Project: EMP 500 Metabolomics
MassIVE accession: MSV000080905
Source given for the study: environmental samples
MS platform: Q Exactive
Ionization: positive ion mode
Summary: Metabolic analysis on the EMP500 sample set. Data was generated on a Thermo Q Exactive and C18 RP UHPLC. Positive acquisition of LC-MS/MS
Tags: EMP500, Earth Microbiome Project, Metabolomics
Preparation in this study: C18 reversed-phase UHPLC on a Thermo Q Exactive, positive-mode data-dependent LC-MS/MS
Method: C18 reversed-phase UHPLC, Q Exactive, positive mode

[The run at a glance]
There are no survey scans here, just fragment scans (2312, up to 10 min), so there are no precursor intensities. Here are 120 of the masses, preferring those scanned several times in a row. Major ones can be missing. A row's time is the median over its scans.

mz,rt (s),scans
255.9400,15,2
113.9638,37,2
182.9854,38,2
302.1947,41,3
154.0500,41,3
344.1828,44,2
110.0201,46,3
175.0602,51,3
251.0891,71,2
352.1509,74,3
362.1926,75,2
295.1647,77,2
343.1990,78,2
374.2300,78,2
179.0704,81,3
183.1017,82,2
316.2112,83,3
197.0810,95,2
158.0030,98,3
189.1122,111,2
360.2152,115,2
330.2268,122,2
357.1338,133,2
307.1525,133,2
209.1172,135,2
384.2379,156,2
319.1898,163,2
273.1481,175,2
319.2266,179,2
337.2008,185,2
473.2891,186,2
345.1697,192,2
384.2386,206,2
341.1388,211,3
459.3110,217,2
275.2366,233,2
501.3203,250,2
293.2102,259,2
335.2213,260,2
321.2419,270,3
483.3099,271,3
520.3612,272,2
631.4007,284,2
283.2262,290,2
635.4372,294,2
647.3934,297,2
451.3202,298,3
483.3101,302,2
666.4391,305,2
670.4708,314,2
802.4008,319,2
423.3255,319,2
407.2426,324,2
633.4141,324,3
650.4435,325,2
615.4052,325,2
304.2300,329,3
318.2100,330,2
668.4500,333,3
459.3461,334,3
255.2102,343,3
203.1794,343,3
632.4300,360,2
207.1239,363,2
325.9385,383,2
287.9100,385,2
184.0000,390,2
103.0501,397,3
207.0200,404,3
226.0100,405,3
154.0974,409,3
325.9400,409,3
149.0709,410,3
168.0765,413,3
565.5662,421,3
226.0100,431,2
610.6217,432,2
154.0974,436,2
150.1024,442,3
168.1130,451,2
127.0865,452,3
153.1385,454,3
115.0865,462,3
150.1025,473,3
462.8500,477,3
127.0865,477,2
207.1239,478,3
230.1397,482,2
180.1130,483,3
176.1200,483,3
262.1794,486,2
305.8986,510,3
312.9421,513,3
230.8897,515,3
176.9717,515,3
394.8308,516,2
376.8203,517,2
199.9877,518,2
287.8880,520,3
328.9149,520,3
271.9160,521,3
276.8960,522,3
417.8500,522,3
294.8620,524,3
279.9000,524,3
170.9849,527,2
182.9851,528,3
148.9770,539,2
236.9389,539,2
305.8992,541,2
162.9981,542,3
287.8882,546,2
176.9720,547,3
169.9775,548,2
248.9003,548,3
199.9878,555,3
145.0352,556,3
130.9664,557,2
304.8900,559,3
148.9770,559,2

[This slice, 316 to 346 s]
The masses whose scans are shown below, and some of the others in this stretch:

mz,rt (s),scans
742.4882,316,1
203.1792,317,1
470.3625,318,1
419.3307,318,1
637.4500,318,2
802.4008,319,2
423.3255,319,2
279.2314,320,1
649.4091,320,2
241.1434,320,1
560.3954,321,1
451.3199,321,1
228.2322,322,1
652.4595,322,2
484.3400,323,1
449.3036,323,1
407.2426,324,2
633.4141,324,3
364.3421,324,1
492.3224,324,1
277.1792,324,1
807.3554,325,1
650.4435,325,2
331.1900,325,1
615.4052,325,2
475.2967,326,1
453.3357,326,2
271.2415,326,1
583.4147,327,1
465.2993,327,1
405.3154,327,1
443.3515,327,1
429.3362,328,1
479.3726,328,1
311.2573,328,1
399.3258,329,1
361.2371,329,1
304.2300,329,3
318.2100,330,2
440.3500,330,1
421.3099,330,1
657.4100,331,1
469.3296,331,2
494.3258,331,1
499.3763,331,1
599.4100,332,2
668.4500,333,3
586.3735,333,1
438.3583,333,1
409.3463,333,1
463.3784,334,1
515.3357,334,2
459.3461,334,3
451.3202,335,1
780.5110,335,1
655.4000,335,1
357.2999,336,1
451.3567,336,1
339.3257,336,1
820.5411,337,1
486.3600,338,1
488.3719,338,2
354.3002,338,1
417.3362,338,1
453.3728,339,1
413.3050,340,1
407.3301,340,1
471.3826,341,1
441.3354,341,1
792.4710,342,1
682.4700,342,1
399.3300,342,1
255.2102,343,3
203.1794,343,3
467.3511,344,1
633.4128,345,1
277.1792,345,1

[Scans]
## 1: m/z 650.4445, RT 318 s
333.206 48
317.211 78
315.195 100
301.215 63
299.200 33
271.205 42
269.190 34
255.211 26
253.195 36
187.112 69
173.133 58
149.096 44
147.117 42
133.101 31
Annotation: Best ion formula, uncertain: C40H60NO6+.
Peak assignments:
  m/z 333.206 C20H29O4+
  m/z 317.211 C20H29O3+
  m/z 315.195 C20H27O3+
  m/z 301.215 C20H29O2+
  m/z 299.200 C20H27O2+
  m/z 271.205 C19H27O+
  m/z 269.190 C19H25O+
  m/z 255.211 C19H27+
  m/z 253.195 C19H25+
  m/z 187.112 C13H15O+
  m/z 173.133 C13H17+
  m/z 149.096 C10H13O+

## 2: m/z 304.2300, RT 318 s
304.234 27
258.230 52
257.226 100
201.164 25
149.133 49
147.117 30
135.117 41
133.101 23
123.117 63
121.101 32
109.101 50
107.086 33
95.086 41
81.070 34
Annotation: Small ions: 95.086 C7H11+, 81.070 C6H9+.

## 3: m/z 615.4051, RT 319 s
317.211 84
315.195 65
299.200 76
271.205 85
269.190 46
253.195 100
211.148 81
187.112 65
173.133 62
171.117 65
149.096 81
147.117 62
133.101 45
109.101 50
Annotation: Best ion formula, uncertain: C40H55O5+. Another ion of the same compound would help confirm this.
Peak assignments:
  m/z 317.211 C20H29O3+
  m/z 315.195 C20H27O3+
  m/z 299.200 C20H27O2+
  m/z 271.205 C19H27O+
  m/z 269.190 C19H25O+
  m/z 253.195 C19H25+
  m/z 211.148 C16H19+
  m/z 187.112 C13H15O+
  m/z 173.133 C13H17+
  m/z 171.117 C13H15+
  m/z 149.096 C10H13O+
  m/z 109.101 C8H13+

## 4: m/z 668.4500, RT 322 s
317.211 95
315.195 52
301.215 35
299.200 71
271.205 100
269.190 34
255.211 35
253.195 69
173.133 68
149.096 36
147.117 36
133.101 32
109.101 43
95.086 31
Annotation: C40H62NO7+; most likely C40H58O7 as [M+NH4]+. No structure assigned.
Peak assignments:
  m/z 317.211 C20H29O3+
  m/z 315.195 C20H27O3+
  m/z 301.215 C20H29O2+
  m/z 299.200 C20H27O2+
  m/z 271.205 C19H27O+
  m/z 269.190 C19H25O+
  m/z 255.211 C19H27+
  m/z 253.195 C19H25+
  m/z 173.133 C13H17+
  m/z 149.096 C10H13O+
  m/z 109.101 C8H13+
  m/z 95.086 C7H11+

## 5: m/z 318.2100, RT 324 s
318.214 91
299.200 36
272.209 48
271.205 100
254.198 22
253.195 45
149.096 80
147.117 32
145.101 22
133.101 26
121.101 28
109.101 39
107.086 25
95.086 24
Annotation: Small ions: 109.101 C8H13+, 107.086 C8H11+, 95.086 C7H11+.

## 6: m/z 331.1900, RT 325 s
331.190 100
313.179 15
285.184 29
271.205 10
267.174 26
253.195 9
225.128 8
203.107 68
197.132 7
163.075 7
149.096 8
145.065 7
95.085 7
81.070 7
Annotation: The ion is C20H27O4+. A better scan would help confirm this.
Peak assignments:
  m/z 331.190 precursor
  m/z 313.179 C20H25O3+ (loss of H2O)
  m/z 285.184 C19H25O2+ (loss of CH2O2)
  m/z 267.174 C19H23O+ (loss of CH2O2 + H2O)
  m/z 253.195 C19H25+ (loss of CH2O4)
  m/z 225.128 C16H17O+ (loss of C4H10O3)
  m/z 203.107 C13H15O2+ (loss of C7H12O2)
  m/z 197.132 C15H17+ (loss of C5H10O4)
  m/z 163.075 C10H11O2+ (loss of C10H16O2)
  m/z 149.096 C10H13O+ (loss of C10H14O3)
  m/z 145.065 C10H9O+ (loss of C10H18O3)
  m/z 95.085 C7H11+
  m/z 81.070 C6H9+

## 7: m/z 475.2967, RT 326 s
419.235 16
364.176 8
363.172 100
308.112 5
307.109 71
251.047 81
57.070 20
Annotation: Tentatively bis(2,4-ditert-butylphenyl) hydrogen phosphate, CC(C)(C)c1ccc(OP(=O)(O)Oc2ccc(C(C)(C)C)cc2C(C)(C)C)c(C(C)(C)C)c1 (C28H43O4P, [M+H]+). Class: Organic phosphoric acids and derivatives.
Chance of each structure for C28H43O4P [M+H]+:
  bis(2,4-ditert-butylphenyl) hydrogen phosphate, CC(C)(C)c1ccc(OP(=O)(O)Oc2ccc(C(C)(C)C)cc2C(C)(C)C)c(C(C)(C)C)c1 58%
  other 42%
Peak assignments:
  m/z 419.235 C24H36O4P+ (loss of C4H8)
  m/z 363.172 C20H28O4P+ (loss of C8H16)
  m/z 307.109 C16H20O4P+ (loss of C12H24)
  m/z 251.047 C12H12O4P+
  m/z 57.070 C4H9+

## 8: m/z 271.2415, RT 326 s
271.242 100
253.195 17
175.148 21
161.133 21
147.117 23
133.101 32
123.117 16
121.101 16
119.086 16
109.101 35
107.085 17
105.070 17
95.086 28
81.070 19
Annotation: The ion is C20H31+.
Peak assignments:
  m/z 271.242 precursor
  m/z 175.148 C13H19+ (loss of C7H12)
  m/z 161.133 C12H17+ (loss of C8H14)
  m/z 123.117 C9H15+ (loss of C11H16)
  m/z 119.086 C9H11+ (loss of C11H20)
  m/z 109.101 C8H13+ (loss of C12H18)
  m/z 107.085 C8H11+ (loss of C12H20)
  m/z 105.070 C8H9+ (loss of C12H22)
  m/z 95.086 C7H11+ (loss of C13H20)
  m/z 81.070 C6H9+ (loss of C14H22)

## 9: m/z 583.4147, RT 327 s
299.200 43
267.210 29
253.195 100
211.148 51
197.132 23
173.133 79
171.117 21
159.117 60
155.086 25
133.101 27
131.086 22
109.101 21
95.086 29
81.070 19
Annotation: Candidate ion formulas, none certain: C40H55O3+, score 0.79. If right, neutral C40H54O3, [M+H]+. Under C40H55O3+: assigned ions: 299.200 C20H27O2+, 267.210 C20H27+, 253.195 C19H25+, 211.148 C16H19+, 197.132 C15H17+, 173.133 C13H17+, 171.117 C13H15+, 155.086 C12H11+, 109.101 C8H13+, 95.086 C7H11+, 81.070 C6H9+.

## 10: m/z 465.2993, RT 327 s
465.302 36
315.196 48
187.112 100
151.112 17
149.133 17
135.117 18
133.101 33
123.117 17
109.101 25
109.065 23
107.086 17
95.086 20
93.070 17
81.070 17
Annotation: Best ion formula, uncertain: C30H41O4+.
Peak assignments:
  m/z 465.302 precursor
  m/z 315.196 C20H27O3+ (loss of C10H14O)
  m/z 187.112 C13H15O+
  m/z 151.112 C10H15O+
  m/z 149.133 C11H17+
  m/z 135.117 C10H15+
  m/z 123.117 C9H15+
  m/z 109.101 C8H13+
  m/z 109.065 C7H9O+
  m/z 107.086 C8H11+
  m/z 95.086 C7H11+
  m/z 93.070 C7H9+
  m/z 81.070 C6H9+

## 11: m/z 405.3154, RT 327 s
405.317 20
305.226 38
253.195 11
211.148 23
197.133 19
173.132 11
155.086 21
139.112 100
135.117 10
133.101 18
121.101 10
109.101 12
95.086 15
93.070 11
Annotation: Best ion formula, uncertain: C29H41O+. Another ion of the same compound would help confirm this.
Peak assignments:
  m/z 405.317 precursor
  m/z 305.226 C23H29+ (loss of C6H12O)
  m/z 253.195 C19H25+ (loss of C10H16O)
  m/z 211.148 C16H19+ (loss of C13H22O)
  m/z 197.133 C15H17+
  m/z 173.132 C13H17+
  m/z 155.086 C12H11+
  m/z 139.112 C9H15O+
  m/z 135.117 C10H15+
  m/z 109.101 C8H13+
  m/z 95.086 C7H11+
  m/z 93.070 C7H9+

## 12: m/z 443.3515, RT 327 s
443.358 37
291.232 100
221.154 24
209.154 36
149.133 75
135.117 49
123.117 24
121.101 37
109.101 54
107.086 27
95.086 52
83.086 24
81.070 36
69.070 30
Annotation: The ion is C29H47O3+.
Peak assignments:
  m/z 443.358 precursor
  m/z 291.232 C19H31O2+ (loss of C10H16O)
  m/z 221.154 C14H21O2+
  m/z 209.154 C13H21O2+
  m/z 149.133 C11H17+
  m/z 135.117 C10H15+
  m/z 123.117 C9H15+
  m/z 109.101 C8H13+
  m/z 107.086 C8H11+
  m/z 95.086 C7H11+
  m/z 83.086 C6H11+
  m/z 81.070 C6H9+
  m/z 69.070 C5H9+

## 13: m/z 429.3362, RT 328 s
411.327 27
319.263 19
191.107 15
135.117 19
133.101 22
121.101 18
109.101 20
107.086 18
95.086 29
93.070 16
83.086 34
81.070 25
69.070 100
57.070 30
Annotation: Formula C28H44O3, ion [M+H]+. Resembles Ergosterol peroxide (CC(C)C(C)C=CC(C)C1CCC2C1(C)CCC1C23C=CC2(CC(O)CCC12C)OO3) but not peak for peak; possibly an isomer. (Steroids and steroid derivatives).
Peak assignments:
  m/z 411.327 C28H43O2+ (loss of H2O)
  m/z 191.107 C12H15O2+
  m/z 135.117 C10H15+
  m/z 109.101 C8H13+
  m/z 107.086 C8H11+
  m/z 95.086 C7H11+
  m/z 93.070 C7H9+
  m/z 83.086 C6H11+
  m/z 81.070 C6H9+
  m/z 69.070 C5H9+
  m/z 57.070 C4H9+

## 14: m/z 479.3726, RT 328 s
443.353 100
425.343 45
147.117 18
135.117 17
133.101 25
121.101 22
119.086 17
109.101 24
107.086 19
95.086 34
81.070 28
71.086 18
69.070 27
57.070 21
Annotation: C29H51O5+; most likely C29H50O5 as [M+H]+. No structure assigned.
Peak assignments:
  m/z 443.353 C29H47O3+ (loss of 2 H2O)
  m/z 425.343 C29H45O2+ (loss of 3 H2O)
  m/z 135.117 C10H15+
  m/z 119.086 C9H11+
  m/z 109.101 C8H13+
  m/z 107.086 C8H11+
  m/z 95.086 C7H11+
  m/z 81.070 C6H9+
  m/z 71.086 C5H11+
  m/z 69.070 C5H9+
  m/z 57.070 C4H9+

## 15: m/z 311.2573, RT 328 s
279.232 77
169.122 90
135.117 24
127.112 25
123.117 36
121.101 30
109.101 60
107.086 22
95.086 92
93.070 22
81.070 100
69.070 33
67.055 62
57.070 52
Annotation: The ion is C19H35O3+. Class: Fatty Acyls.
Peak assignments:
  m/z 279.232 C18H31O2+ (loss of CH4O)
  m/z 169.122 C10H17O2+ (loss of C9H18O)
  m/z 135.117 C10H15+ (loss of C9H20O3)
  m/z 127.112 C8H15O+ (loss of C11H20O2)
  m/z 123.117 C9H15+ (loss of C10H20O3)
  m/z 109.101 C8H13+
  m/z 107.086 C8H11+
  m/z 95.086 C7H11+
  m/z 93.070 C7H9+
  m/z 81.070 C6H9+
  m/z 69.070 C5H9+
  m/z 67.055 C5H7+
  m/z 57.070 C4H9+

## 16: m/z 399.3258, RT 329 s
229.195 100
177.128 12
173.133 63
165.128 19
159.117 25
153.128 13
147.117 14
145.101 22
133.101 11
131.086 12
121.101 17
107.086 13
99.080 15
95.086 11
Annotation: The ion is C27H43O2+.
Peak assignments:
  m/z 229.195 C17H25+ (loss of C10H18O2)
  m/z 177.128 C12H17O+
  m/z 173.133 C13H17+
  m/z 165.128 C11H17O+
  m/z 153.128 C10H17O+
  m/z 107.086 C8H11+
  m/z 99.080 C6H11O+
  m/z 95.086 C7H11+

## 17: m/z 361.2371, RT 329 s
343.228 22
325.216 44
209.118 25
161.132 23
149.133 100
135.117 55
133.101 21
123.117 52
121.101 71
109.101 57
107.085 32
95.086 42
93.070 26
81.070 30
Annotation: The ion is C20H34NaO4+.
Peak assignments:
  m/z 209.118 C12H17O3+ (loss of C8H17NaO)
  m/z 161.132 C12H17+
  m/z 149.133 C11H17+
  m/z 135.117 C10H15+
  m/z 123.117 C9H15+
  m/z 109.101 C8H13+
  m/z 107.085 C8H11+
  m/z 95.086 C7H11+
  m/z 93.070 C7H9+
  m/z 81.070 C6H9+

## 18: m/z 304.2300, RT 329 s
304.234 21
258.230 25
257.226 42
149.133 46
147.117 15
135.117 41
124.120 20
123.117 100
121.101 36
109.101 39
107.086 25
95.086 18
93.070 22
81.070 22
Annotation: Small ions: 95.086 C7H11+, 93.070 C7H9+, 81.070 C6H9+.

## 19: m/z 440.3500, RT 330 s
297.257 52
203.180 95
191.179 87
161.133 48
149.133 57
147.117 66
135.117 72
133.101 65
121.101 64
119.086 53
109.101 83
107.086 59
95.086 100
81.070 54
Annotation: The ion is C29H46NO2+.
Peak assignments:
  m/z 297.257 C22H33+ (loss of C7H13NO2)
  m/z 203.180 C15H23+
  m/z 191.179 C14H23+
  m/z 161.133 C12H17+
  m/z 149.133 C11H17+
  m/z 135.117 C10H15+
  m/z 119.086 C9H11+
  m/z 109.101 C8H13+
  m/z 107.086 C8H11+
  m/z 95.086 C7H11+
  m/z 81.070 C6H9+

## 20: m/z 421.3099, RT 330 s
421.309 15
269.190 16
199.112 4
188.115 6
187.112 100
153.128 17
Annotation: The ion is C29H41O2+. Class: Prenol lipids.
Peak assignments:
  m/z 421.309 precursor
  m/z 269.190 C19H25O+ (loss of C10H16O)
  m/z 199.112 C14H15O+
  m/z 187.112 C13H15O+
  m/z 153.128 C10H17O+

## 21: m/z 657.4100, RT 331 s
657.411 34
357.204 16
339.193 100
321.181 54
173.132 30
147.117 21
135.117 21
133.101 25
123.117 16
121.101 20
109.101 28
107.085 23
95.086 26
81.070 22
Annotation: Best ion formula, uncertain: C40H58NaO6+.
Chance of each structure for C40H58O6 [M+Na]+:
  C=C1CCC2C(C)(C)CCCC2(C)C1CC=C(C=O)CC(=O)OC1OC(=O)C(=CCC2C(=C)CCC3C(C)(C)CCCC23C)C1O 8%
  C=C1CCC2C(C)(C)CCCC2(C)C1CC=C(CC=O)C(=O)OC1COC(=O)C1=CCC1C(=C)CCC2C(C)(CO)CCCC12C (in silico) 3%
  other 89%
Peak assignments:
  m/z 657.411 precursor
  m/z 339.193 C20H28NaO3+
  m/z 321.181 C20H26NaO2+
  m/z 173.132 C13H17+
  m/z 135.117 C10H15+
  m/z 123.117 C9H15+
  m/z 109.101 C8H13+
  m/z 107.085 C8H11+
  m/z 95.086 C7H11+
  m/z 81.070 C6H9+

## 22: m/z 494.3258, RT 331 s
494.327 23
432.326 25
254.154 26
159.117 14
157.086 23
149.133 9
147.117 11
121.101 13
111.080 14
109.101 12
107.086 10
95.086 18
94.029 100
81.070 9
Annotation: The ion is C31H44NO4+.
Peak assignments:
  m/z 494.327 precursor
  m/z 432.326 C30H42NO+ (loss of CH2O3)
  m/z 254.154 C17H20NO+
  m/z 157.086 C8H13O3+
  m/z 149.133 C11H17+
  m/z 111.080 C7H11O+
  m/z 109.101 C8H13+
  m/z 107.086 C8H11+
  m/z 95.086 C7H11+
  m/z 94.029 C5H4NO+
  m/z 81.070 C6H9+

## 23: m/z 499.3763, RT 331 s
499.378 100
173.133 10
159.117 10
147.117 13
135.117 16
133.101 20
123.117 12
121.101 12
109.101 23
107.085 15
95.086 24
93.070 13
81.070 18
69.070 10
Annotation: The ion is C32H51O4+. Class: Prenol lipids.
Peak assignments:
  m/z 499.378 precursor
  m/z 173.133 C13H17+
  m/z 135.117 C10H15+
  m/z 123.117 C9H15+
  m/z 109.101 C8H13+
  m/z 107.085 C8H11+
  m/z 95.086 C7H11+
  m/z 93.070 C7H9+
  m/z 81.070 C6H9+
  m/z 69.070 C5H9+

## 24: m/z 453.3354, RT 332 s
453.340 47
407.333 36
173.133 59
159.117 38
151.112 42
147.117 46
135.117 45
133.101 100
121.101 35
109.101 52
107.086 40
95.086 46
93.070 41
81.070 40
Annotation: The ion is C30H45O3+.
Peak assignments:
  m/z 453.340 precursor
  m/z 407.333 C29H43O+ (loss of CH2O2)
  m/z 173.133 C13H17+
  m/z 151.112 C10H15O+
  m/z 135.117 C10H15+
  m/z 109.101 C8H13+
  m/z 107.086 C8H11+
  m/z 95.086 C7H11+
  m/z 93.070 C7H9+
  m/z 81.070 C6H9+

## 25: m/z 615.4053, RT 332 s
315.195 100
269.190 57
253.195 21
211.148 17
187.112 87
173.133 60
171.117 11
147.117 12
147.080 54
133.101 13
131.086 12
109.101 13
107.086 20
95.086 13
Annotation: Best ion formula, uncertain: C40H55O5+. A better scan would help confirm this.
Peak assignments:
  m/z 315.195 C20H27O3+
  m/z 269.190 C19H25O+
  m/z 253.195 C19H25+
  m/z 211.148 C16H19+
  m/z 187.112 C13H15O+
  m/z 173.133 C13H17+
  m/z 171.117 C13H15+
  m/z 147.080 C10H11O+
  m/z 109.101 C8H13+
  m/z 107.086 C8H11+
  m/z 95.086 C7H11+

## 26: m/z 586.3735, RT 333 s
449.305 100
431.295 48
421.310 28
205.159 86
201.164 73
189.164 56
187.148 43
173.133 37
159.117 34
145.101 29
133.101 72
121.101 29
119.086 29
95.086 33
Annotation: C34H52NO7+; most likely C34H48O7 as [M+NH4]+. No structure assigned. Class: Prenol lipids.
Peak assignments:
  m/z 449.305 C30H41O3+ (loss of C4H11NO4)
  m/z 421.310 C29H41O2+ (loss of C5H11NO5)
  m/z 205.159 C14H21O+
  m/z 201.164 C15H21+
  m/z 189.164 C14H21+
  m/z 187.148 C14H19+
  m/z 173.133 C13H17+
  m/z 119.086 C9H11+
  m/z 95.086 C7H11+

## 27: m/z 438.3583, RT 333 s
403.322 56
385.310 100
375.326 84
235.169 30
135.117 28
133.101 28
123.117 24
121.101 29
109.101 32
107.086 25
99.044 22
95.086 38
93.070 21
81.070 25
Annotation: The ion is C26H48NO4+. A better scan would help confirm this.
Peak assignments:
  m/z 403.322 C26H43O3+ (loss of H2O + NH3)
  m/z 385.310 C26H41O2+ (loss of 2 H2O + NH3)
  m/z 375.326 C25H43O2+ (loss of CH5NO2)
  m/z 235.169 C15H23O2+
  m/z 135.117 C10H15+
  m/z 123.117 C9H15+
  m/z 109.101 C8H13+
  m/z 107.086 C8H11+
  m/z 99.044 C5H7O2+
  m/z 95.086 C7H11+
  m/z 93.070 C7H9+
  m/z 81.070 C6H9+

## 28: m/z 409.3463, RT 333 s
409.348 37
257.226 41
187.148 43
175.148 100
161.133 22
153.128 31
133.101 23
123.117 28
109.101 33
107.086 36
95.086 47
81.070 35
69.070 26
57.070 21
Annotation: The ion is C29H45O+.
Peak assignments:
  m/z 409.348 precursor
  m/z 257.226 C19H29+ (loss of C10H16O)
  m/z 187.148 C14H19+
  m/z 175.148 C13H19+
  m/z 161.133 C12H17+
  m/z 153.128 C10H17O+
  m/z 123.117 C9H15+
  m/z 109.101 C8H13+
  m/z 107.086 C8H11+
  m/z 95.086 C7H11+
  m/z 81.070 C6H9+
  m/z 69.070 C5H9+
  m/z 57.070 C4H9+

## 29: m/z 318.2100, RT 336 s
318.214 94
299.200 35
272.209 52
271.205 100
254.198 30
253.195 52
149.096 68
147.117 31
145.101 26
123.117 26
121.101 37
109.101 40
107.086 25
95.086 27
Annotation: Small ions: 123.117 C9H15+, 109.101 C8H13+, 107.086 C8H11+, 95.086 C7H11+.

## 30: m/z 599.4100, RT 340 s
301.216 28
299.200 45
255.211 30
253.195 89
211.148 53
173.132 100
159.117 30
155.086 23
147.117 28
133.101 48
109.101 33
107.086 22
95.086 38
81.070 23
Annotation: The ion is C40H55O4+. Class: Prenol lipids. A better scan would help confirm this.
Peak assignments:
  m/z 301.216 C20H29O2+
  m/z 299.200 C20H27O2+
  m/z 255.211 C19H27+
  m/z 253.195 C19H25+
  m/z 211.148 C16H19+
  m/z 173.132 C13H17+
  m/z 155.086 C12H11+
  m/z 109.101 C8H13+
  m/z 107.086 C8H11+
  m/z 95.086 C7H11+
  m/z 81.070 C6H9+

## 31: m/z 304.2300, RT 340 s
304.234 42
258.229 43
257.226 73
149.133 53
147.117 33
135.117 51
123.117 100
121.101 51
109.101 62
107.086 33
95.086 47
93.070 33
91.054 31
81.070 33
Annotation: Small ions: 95.086 C7H11+, 93.070 C7H9+, 91.054 C7H7+, 81.070 C6H9+.

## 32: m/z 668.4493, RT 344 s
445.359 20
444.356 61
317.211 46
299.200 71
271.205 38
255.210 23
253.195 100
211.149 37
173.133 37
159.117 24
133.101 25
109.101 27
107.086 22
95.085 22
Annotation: Best ion formula, uncertain: C40H62NO7+.
Peak assignments:
  m/z 317.211 C20H29O3+
  m/z 299.200 C20H27O2+
  m/z 271.205 C19H27O+
  m/z 255.210 C19H27+
  m/z 253.195 C19H25+
  m/z 211.149 C16H19+
  m/z 173.133 C13H17+
  m/z 109.101 C8H13+
  m/z 107.086 C8H11+
  m/z 95.085 C7H11+

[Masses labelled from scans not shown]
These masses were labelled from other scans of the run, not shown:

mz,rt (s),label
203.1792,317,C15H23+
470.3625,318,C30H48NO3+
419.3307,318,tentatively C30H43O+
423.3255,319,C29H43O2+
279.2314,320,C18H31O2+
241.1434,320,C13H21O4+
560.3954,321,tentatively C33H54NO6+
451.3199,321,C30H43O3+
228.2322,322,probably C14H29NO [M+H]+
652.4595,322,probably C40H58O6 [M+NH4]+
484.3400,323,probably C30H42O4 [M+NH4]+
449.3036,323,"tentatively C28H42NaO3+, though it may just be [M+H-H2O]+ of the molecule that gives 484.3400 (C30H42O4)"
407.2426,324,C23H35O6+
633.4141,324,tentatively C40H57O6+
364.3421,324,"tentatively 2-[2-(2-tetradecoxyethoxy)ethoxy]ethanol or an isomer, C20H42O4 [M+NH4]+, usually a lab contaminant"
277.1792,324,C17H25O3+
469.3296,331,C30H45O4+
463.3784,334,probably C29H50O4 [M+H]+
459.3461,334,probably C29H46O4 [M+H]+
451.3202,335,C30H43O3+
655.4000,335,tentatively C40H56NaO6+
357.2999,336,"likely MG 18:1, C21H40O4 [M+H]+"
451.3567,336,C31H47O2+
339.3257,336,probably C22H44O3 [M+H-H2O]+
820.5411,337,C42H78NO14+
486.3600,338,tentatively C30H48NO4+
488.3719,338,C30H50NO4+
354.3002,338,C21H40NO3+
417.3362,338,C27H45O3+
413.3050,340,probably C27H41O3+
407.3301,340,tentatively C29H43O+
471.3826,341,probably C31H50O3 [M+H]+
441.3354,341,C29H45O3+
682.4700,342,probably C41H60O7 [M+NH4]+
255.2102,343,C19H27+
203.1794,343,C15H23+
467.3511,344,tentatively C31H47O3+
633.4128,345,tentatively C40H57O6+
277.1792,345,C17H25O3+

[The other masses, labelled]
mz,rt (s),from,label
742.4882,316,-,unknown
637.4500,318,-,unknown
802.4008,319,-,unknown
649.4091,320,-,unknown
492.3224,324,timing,"probably [M+NH4]+ of the molecule that gives 475.2967 (C28H43O4P), usually a lab contaminant"
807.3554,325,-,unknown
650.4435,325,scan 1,tentatively C40H60NO6+
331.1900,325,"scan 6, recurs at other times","probably C20H27O4+ (perhaps background, or a peak's tail)"
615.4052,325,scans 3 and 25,tentatively C40H55O5+
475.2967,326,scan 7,"tentatively bis(2,4-ditert-butylphenyl) hydrogen phosphate, C28H43O4P [M+H]+, usually a lab contaminant"
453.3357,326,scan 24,C30H45O3+
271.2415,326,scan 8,C20H31+
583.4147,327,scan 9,unknown
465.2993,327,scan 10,tentatively C30H41O4+
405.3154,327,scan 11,tentatively C29H41O+
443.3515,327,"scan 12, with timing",probably [M+H-2H2O]+ of the molecule that gives 479.3726 (C29H50O5)
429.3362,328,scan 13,"tentatively Ergosterol peroxide or an isomer, C28H44O3 [M+H]+"
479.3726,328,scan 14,probably C29H50O5 [M+H]+
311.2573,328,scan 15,C19H35O3+
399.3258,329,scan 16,C27H43O2+
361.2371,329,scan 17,C20H34NaO4+
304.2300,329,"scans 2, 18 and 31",unknown
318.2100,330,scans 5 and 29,unknown
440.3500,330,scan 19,C29H46NO2+
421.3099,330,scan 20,C29H41O2+
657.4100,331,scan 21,tentatively C40H58NaO6+
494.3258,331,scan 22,C31H44NO4+
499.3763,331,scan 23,C32H51O4+
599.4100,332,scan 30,probably C40H55O4+
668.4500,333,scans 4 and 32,probably C40H58O7 [M+NH4]+
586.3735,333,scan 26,probably C34H48O7 [M+NH4]+
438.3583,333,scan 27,probably C26H48NO4+
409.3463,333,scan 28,C29H45O+
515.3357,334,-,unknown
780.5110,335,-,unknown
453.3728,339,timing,probably [M+H-H2O]+ of the molecule that gives 471.3826 (C31H50O3)
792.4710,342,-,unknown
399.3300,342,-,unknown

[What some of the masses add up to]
- At 326 s, 2 masses probably come from one molecule, tentatively bis(2,4-ditert-butylphenyl) hydrogen phosphate (C28H43O4P), usually a lab contaminant: 475.2967 [M+H]+ and 492.3224 [M+NH4]+.
- At 328 s, 2 masses probably come from one molecule, C29H50O5: 479.3726 [M+H]+ and 443.3515 [M+H-2H2O]+.
- At 341 s, 2 masses probably come from one molecule, C31H50O3: 471.3826 [M+H]+ and 453.3728 [M+H-H2O]+.